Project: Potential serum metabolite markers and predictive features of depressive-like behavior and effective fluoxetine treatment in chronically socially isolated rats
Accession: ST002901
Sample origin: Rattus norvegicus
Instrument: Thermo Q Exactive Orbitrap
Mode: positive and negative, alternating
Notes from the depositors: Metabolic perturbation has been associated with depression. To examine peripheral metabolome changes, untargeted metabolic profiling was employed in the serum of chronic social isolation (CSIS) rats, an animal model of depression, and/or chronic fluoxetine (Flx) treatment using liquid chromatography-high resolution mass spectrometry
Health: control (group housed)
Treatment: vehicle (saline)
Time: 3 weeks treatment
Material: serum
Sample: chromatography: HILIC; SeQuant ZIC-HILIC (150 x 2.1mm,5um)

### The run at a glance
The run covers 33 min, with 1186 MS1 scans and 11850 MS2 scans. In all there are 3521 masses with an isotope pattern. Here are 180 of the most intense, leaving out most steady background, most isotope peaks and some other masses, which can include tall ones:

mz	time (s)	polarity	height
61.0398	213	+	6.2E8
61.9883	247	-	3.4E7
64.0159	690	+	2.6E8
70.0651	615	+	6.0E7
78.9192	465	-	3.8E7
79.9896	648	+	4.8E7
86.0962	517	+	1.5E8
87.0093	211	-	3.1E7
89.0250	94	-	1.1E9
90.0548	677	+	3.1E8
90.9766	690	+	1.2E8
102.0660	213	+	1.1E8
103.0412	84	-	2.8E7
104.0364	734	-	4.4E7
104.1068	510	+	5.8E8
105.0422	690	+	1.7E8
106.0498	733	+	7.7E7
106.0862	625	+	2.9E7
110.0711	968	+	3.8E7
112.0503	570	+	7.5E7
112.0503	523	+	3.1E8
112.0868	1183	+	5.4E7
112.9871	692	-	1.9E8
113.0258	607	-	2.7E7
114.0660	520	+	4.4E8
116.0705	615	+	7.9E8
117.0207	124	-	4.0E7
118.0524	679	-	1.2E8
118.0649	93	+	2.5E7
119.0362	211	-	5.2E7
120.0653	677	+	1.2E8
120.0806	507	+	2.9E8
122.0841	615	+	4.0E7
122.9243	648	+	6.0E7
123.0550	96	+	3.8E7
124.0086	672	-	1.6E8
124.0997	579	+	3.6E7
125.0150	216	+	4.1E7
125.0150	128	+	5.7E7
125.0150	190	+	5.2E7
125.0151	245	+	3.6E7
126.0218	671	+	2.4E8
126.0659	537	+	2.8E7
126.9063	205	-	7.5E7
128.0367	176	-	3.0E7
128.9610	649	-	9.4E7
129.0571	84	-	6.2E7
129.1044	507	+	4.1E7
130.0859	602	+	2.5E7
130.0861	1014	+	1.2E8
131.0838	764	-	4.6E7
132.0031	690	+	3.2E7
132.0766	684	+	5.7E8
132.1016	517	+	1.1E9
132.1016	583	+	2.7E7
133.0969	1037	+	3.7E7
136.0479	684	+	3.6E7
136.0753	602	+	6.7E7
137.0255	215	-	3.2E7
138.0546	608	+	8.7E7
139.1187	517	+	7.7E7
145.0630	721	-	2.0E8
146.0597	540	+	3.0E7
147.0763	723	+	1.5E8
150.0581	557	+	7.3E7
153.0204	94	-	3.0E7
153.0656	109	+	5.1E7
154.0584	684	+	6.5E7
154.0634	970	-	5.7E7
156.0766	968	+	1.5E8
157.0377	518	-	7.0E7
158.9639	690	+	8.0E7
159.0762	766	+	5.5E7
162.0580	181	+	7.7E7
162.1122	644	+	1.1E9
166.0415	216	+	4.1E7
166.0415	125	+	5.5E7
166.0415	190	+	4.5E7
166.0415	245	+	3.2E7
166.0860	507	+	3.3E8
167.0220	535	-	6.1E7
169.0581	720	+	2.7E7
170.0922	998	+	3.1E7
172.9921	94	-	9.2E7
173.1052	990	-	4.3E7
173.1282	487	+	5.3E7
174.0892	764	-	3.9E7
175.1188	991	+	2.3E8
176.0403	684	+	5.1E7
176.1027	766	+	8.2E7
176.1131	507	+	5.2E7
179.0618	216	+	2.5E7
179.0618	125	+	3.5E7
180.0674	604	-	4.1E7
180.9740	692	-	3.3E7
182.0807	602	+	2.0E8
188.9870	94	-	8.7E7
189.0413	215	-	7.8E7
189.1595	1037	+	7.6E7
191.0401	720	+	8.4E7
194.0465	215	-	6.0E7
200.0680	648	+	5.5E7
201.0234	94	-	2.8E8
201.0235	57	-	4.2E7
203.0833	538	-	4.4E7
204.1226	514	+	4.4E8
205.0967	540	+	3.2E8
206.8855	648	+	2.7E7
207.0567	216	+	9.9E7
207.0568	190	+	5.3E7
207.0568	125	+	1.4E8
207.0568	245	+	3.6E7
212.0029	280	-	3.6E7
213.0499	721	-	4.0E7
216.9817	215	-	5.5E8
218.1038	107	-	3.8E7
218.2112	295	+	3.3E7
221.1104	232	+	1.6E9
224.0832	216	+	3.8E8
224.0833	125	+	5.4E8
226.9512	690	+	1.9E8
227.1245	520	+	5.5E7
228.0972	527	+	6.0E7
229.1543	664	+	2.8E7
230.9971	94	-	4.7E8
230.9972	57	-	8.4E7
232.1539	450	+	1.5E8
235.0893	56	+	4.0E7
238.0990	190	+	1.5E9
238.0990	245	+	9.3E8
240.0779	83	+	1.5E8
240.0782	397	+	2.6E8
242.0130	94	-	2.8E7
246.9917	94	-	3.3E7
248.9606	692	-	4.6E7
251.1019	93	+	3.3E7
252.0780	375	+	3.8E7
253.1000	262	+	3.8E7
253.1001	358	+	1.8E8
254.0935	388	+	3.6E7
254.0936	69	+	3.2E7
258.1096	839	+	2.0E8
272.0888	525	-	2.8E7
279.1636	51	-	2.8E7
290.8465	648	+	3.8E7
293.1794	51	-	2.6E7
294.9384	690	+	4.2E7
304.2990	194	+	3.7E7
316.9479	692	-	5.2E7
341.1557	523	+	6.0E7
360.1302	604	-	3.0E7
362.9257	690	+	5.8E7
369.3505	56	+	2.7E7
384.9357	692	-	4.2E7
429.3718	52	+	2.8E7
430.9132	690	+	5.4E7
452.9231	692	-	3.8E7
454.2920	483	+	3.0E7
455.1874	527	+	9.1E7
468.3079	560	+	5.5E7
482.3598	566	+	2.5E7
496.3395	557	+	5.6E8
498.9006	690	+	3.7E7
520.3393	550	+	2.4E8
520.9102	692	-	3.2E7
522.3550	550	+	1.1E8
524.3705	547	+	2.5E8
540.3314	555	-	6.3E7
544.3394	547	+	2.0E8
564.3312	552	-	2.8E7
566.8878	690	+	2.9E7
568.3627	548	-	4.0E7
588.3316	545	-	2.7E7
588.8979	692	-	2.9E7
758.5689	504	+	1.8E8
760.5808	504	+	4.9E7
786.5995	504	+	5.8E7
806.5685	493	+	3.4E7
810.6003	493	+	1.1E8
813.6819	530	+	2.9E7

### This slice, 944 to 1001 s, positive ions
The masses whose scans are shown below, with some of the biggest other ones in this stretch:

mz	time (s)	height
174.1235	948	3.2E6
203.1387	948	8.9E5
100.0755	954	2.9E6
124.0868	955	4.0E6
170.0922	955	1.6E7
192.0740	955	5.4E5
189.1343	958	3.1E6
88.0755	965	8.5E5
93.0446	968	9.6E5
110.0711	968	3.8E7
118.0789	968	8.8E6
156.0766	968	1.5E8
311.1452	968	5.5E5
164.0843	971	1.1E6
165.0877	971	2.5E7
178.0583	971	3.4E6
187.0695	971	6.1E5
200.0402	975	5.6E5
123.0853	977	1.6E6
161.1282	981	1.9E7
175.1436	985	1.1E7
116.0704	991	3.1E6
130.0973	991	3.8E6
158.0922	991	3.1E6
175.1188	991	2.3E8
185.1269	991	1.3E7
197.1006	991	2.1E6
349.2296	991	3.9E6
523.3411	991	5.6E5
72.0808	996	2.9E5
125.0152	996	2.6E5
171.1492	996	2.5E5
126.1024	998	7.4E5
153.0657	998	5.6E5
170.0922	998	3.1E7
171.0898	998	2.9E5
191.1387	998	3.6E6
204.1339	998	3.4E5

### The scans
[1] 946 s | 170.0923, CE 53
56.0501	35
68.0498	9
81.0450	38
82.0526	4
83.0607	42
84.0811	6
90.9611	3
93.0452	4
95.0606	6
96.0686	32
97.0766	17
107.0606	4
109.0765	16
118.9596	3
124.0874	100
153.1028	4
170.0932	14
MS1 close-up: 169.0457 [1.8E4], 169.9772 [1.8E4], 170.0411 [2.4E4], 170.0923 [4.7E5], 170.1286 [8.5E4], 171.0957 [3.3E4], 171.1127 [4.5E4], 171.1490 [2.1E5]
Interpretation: Likely 1-Methyl-L-histidine, Cn1cnc(CC(N)C(=O)O)c1 (C7H11N3O2, [M+H]+). (p = 0.88). Class: Carboxylic acids and derivatives.
Chance of each structure for C7H11N3O2 [M+H]+:
- 1-Methyl-L-histidine, Cn1cnc(CC(N)C(=O)O)c1: 0.88
- none of these: 0.12
Annotated peaks:
- 170.0932 precursor
- 124.0874 C6H10N3+
- 109.0765 C6H9N2+
- 97.0766 C5H9N2+
- 95.0606 C5H7N2+
- 84.0811 C5H10N+
- 83.0607 C4H7N2+
- 81.0450 C4H5N2+
- 68.0498 C4H6N+
- 56.0501 C3H6N+

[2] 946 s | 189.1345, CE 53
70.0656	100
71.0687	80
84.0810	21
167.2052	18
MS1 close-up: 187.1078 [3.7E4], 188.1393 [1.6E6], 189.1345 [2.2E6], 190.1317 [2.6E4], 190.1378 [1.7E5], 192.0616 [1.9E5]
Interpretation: Ion C7H17N4O2+, likely [M+H]+ of C7H16N4O2; structure open. (p = 0.73).
Annotated peaks:
- 84.0810 C5H10N+
- 70.0656 C4H8N+

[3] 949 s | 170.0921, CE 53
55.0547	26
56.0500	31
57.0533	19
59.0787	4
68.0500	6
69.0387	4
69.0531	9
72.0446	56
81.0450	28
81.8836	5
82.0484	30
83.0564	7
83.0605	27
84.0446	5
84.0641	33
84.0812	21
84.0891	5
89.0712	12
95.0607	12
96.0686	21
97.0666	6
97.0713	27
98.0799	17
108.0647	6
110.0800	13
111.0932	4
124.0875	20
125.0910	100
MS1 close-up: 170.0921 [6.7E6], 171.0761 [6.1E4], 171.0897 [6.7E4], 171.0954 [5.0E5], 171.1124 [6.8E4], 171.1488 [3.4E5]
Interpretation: Ion C7H12N3O2+, likely [M+H]+ of C7H11N3O2; structure open. (p = 0.79). Class: Carboxylic acids and derivatives.
Chance of each structure:
- 1-Methyl-L-histidine, Cn1cnc(CC(N)C(=O)O)c1 as [M+H]+: 0.37
- 3-methylhistidine, C[n+]1c[nH]cc1CC(N)C(=O)O as [M+H]+: 0.07
- N-Methylhistidine, CNC(Cc1cnc[nH]1)C(=O)O as [M+H]+: 0.03
- none of these: 0.53
Annotated peaks:
- 124.0875 C6H10N3+
- 95.0607 C5H7N2+
- 89.0712 C3H9N2O+
- 84.0812 C5H10N+
- 84.0446 C4H6NO+
- 83.0605 C4H7N2+
- 81.0450 C4H5N2+
- 72.0446 C3H6NO+
- 68.0500 C4H6N+
- 56.0500 C3H6N+
- 55.0547 C4H7+

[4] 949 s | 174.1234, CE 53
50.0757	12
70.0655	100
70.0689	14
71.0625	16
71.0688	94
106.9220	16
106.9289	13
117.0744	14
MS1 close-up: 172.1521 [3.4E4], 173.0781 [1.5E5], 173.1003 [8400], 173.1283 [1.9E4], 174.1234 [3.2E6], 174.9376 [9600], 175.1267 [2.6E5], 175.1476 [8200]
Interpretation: The ion is C7H16N3O2+. A better scan would help confirm this. Some main peaks are unassigned, so the spectrum may be mixed.

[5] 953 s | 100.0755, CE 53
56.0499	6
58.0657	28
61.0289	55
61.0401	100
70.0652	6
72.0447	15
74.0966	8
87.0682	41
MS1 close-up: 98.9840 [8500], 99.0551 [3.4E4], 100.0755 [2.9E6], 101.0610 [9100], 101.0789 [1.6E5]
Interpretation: The ion is C5H10NO+. Some main peaks are unassigned, so the spectrum may be mixed.

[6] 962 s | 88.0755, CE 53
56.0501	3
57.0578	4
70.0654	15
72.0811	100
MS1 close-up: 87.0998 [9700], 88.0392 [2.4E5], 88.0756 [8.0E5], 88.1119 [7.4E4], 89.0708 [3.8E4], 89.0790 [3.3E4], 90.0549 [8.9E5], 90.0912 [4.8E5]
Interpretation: Ion C4H10NO+, likely [M+H]+ of C4H9NO; structure open.

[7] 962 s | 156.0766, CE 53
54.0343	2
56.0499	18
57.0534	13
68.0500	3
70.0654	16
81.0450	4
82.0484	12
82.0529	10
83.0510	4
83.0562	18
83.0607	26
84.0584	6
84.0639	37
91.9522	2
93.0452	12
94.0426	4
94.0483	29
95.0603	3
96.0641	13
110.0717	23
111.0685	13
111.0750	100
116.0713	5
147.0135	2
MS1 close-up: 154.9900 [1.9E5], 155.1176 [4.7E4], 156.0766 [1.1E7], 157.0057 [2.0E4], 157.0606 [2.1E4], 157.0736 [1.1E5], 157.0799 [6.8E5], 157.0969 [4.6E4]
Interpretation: The ion is C6H10N3O2+. Some main peaks are unassigned, so the spectrum may be mixed.

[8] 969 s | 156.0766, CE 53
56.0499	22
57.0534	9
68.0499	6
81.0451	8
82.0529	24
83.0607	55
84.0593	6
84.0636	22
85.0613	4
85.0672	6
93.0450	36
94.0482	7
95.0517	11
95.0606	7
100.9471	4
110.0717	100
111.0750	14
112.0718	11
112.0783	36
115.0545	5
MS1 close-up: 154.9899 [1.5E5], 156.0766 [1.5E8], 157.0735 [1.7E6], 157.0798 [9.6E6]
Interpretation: Likely histidine, NC(Cc1c[nH]cn1)C(=O)O (C6H9N3O2, [M+H]+). (p = 0.79). Class: Carboxylic acids and derivatives.
Chance of each structure for C6H9N3O2 [M+H]+:
- histidine, NC(Cc1c[nH]cn1)C(=O)O: 0.79
- [2-amino-2-(1H-imidazol-5-yl)ethyl] formate, NC(COC=O)c1cnc[nH]1: 0.08
- none of these: 0.13
Annotated peaks:
- 110.0717 C5H8N3+ histidine immonium
- 95.0606 C5H7N2+
- 93.0450 C5H5N2+
- 83.0607 C4H7N2+
- 81.0451 C4H5N2+
- 68.0499 C4H6N+
- 56.0499 C3H6N+

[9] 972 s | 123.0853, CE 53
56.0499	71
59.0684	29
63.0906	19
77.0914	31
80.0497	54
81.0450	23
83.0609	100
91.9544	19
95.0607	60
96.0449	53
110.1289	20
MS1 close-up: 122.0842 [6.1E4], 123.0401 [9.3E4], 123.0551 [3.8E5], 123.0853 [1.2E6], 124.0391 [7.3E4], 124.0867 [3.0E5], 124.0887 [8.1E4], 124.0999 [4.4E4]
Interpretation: Unassigned.

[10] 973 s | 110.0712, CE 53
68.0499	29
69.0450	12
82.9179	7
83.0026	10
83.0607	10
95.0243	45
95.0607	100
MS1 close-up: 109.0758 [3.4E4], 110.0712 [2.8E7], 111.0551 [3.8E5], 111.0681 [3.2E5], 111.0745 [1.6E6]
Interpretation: Comes out with scan 8, which has this ion among its fragments, so it may be a piece broken off in the ion source. Without that clue: The ion is C5H8N3+. May be an in-source fragment.

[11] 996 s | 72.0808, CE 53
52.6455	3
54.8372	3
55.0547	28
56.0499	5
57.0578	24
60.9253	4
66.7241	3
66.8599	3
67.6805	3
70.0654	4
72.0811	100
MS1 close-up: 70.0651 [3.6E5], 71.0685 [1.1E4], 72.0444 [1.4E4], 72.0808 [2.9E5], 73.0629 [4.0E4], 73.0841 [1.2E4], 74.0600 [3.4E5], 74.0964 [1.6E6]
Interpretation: The ion is C4H10N+. (p = 1.00).
Annotated peaks:
- 72.0811 precursor
- 56.0499 C3H6N+
- 55.0547 C4H7+

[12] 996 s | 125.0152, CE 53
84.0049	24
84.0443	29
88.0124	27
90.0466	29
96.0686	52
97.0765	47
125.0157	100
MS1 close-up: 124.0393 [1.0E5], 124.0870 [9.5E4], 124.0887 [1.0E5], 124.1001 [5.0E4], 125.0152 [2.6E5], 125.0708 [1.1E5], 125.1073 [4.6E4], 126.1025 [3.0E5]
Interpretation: The ion is C7H6Cl+. A better scan would help confirm this.

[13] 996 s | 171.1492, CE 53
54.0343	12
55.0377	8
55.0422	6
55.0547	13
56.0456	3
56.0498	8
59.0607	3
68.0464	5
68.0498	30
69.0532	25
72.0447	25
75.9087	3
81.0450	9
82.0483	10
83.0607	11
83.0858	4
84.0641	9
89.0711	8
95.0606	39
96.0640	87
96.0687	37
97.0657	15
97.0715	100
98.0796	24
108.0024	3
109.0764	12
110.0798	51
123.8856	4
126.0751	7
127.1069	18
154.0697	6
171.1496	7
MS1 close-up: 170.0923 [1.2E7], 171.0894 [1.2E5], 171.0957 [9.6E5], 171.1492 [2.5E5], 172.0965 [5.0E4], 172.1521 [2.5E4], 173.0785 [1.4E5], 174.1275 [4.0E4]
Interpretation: The ion is C9H19N2O+. A better scan would help confirm this. Some main peaks are unassigned, so the spectrum may be mixed. The spectrum may be mixed.

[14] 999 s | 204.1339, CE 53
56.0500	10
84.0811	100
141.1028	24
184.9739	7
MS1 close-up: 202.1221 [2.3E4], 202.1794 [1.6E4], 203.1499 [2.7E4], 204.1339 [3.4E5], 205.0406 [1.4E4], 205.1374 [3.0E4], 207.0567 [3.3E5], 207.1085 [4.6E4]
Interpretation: Ion C8H18N3O3+, likely [M+H]+ of C8H17N3O3; structure open. (p = 0.99).
Chance of each structure for C8H17N3O3 [M+H]+:
- N(6)-glycyl-lysine, NCC(=O)NCCCCC(N)C(=O)O: 0.16
- GK dipeptide, NCCCCC(NC(=O)CN)C(=O)O: 0.09
- none of these: 0.75
Annotated peaks:
- 141.1028 C7H13N2O+
- 84.0811 C5H10N+
- 56.0500 C3H6N+

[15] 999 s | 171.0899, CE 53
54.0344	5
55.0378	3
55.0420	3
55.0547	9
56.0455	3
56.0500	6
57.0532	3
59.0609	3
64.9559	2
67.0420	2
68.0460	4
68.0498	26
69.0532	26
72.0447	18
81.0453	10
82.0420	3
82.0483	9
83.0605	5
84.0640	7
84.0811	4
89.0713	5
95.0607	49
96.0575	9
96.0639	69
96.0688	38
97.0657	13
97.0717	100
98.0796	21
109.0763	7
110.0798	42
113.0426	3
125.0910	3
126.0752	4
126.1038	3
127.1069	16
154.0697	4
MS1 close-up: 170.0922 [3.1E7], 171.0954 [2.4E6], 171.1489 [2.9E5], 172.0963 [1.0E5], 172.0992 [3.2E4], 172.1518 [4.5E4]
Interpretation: Not annotated. The spectrum may be mixed.

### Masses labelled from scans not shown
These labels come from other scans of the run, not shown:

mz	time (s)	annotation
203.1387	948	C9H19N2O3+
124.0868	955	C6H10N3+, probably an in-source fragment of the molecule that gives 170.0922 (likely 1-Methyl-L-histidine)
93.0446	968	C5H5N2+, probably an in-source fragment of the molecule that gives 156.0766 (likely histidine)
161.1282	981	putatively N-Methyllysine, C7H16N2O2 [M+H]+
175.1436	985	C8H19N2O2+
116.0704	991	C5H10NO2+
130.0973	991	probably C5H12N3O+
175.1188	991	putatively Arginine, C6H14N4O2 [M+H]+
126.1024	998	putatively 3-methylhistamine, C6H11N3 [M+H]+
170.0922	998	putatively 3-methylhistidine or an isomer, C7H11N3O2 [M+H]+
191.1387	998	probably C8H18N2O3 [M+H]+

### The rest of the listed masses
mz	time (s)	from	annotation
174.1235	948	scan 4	probably C7H16N3O2+ (the spectrum may be mixed)
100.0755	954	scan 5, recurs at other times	probably C5H10NO+ (the spectrum may be mixed) (perhaps background, or a peak's tail)
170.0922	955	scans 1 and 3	likely 1-Methyl-L-histidine, C7H11N3O2 [M+H]+
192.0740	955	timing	probably [M+Na]+ of the molecule that gives 170.0922 (likely 1-Methyl-L-histidine)
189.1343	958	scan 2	probably C7H16N4O2 [M+H]+
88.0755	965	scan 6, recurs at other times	probably C4H9NO [M+H]+ (perhaps background, or a peak's tail)
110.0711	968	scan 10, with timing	C5H8N3+, probably an in-source fragment of the molecule that gives 156.0766 (likely histidine)
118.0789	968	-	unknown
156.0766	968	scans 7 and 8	likely histidine, C6H9N3O2 [M+H]+
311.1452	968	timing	probably [2M+H]+ of the molecule that gives 156.0766 (likely histidine)
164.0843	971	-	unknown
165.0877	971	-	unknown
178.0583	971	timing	probably [M+Na]+ of the molecule that gives 156.0766 (likely histidine)
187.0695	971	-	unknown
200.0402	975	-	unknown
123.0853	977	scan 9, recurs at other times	unknown (perhaps background, or a peak's tail)
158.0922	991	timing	probably [M+H-NH3]+ of the molecule that gives 175.1188 (putatively Arginine)
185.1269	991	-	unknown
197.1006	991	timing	probably [M+Na]+ of the molecule that gives 175.1188 (putatively Arginine)
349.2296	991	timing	probably [2M+H]+ of the molecule that gives 175.1188 (putatively Arginine)
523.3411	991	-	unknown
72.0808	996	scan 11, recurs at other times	C4H10N+ (perhaps background, or a peak's tail)
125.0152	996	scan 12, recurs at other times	probably C7H6Cl+ (perhaps background, or a peak's tail)
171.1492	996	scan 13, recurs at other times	probably C9H19N2O+ (the spectrum may be mixed) (perhaps background, or a peak's tail)
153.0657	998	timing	probably [M+H-NH3]+ of the molecule that gives 170.0922 (putatively 3-methylhistidine or an isomer)
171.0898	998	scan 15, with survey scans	probably an isotope peak of 170.0922
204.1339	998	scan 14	probably C8H17N3O3 [M+H]+

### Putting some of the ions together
- At 955 s, 3 masses probably come from one molecule, likely 1-Methyl-L-histidine (C7H11N3O2): 170.0922 [M+H]+, 192.0740 [M+Na]+ and 124.0868 fragment.
- At 968 s, 5 masses probably come from one molecule, likely histidine (C6H9N3O2): 156.0766 [M+H]+, 178.0583 [M+Na]+, 311.1452 [2M+H]+, 93.0446 fragment and 110.0711 fragment.
- At 991 s, 4 masses probably come from one molecule, putatively Arginine (C6H14N4O2): 175.1188 [M+H]+, 197.1006 [M+Na]+, 349.2296 [2M+H]+ and 158.0922 [M+H-NH3]+.
- At 998 s, 2 masses probably come from one molecule, putatively 3-methylhistidine or an isomer (C7H11N3O2): 170.0922 [M+H]+ and 153.0657 [M+H-NH3]+.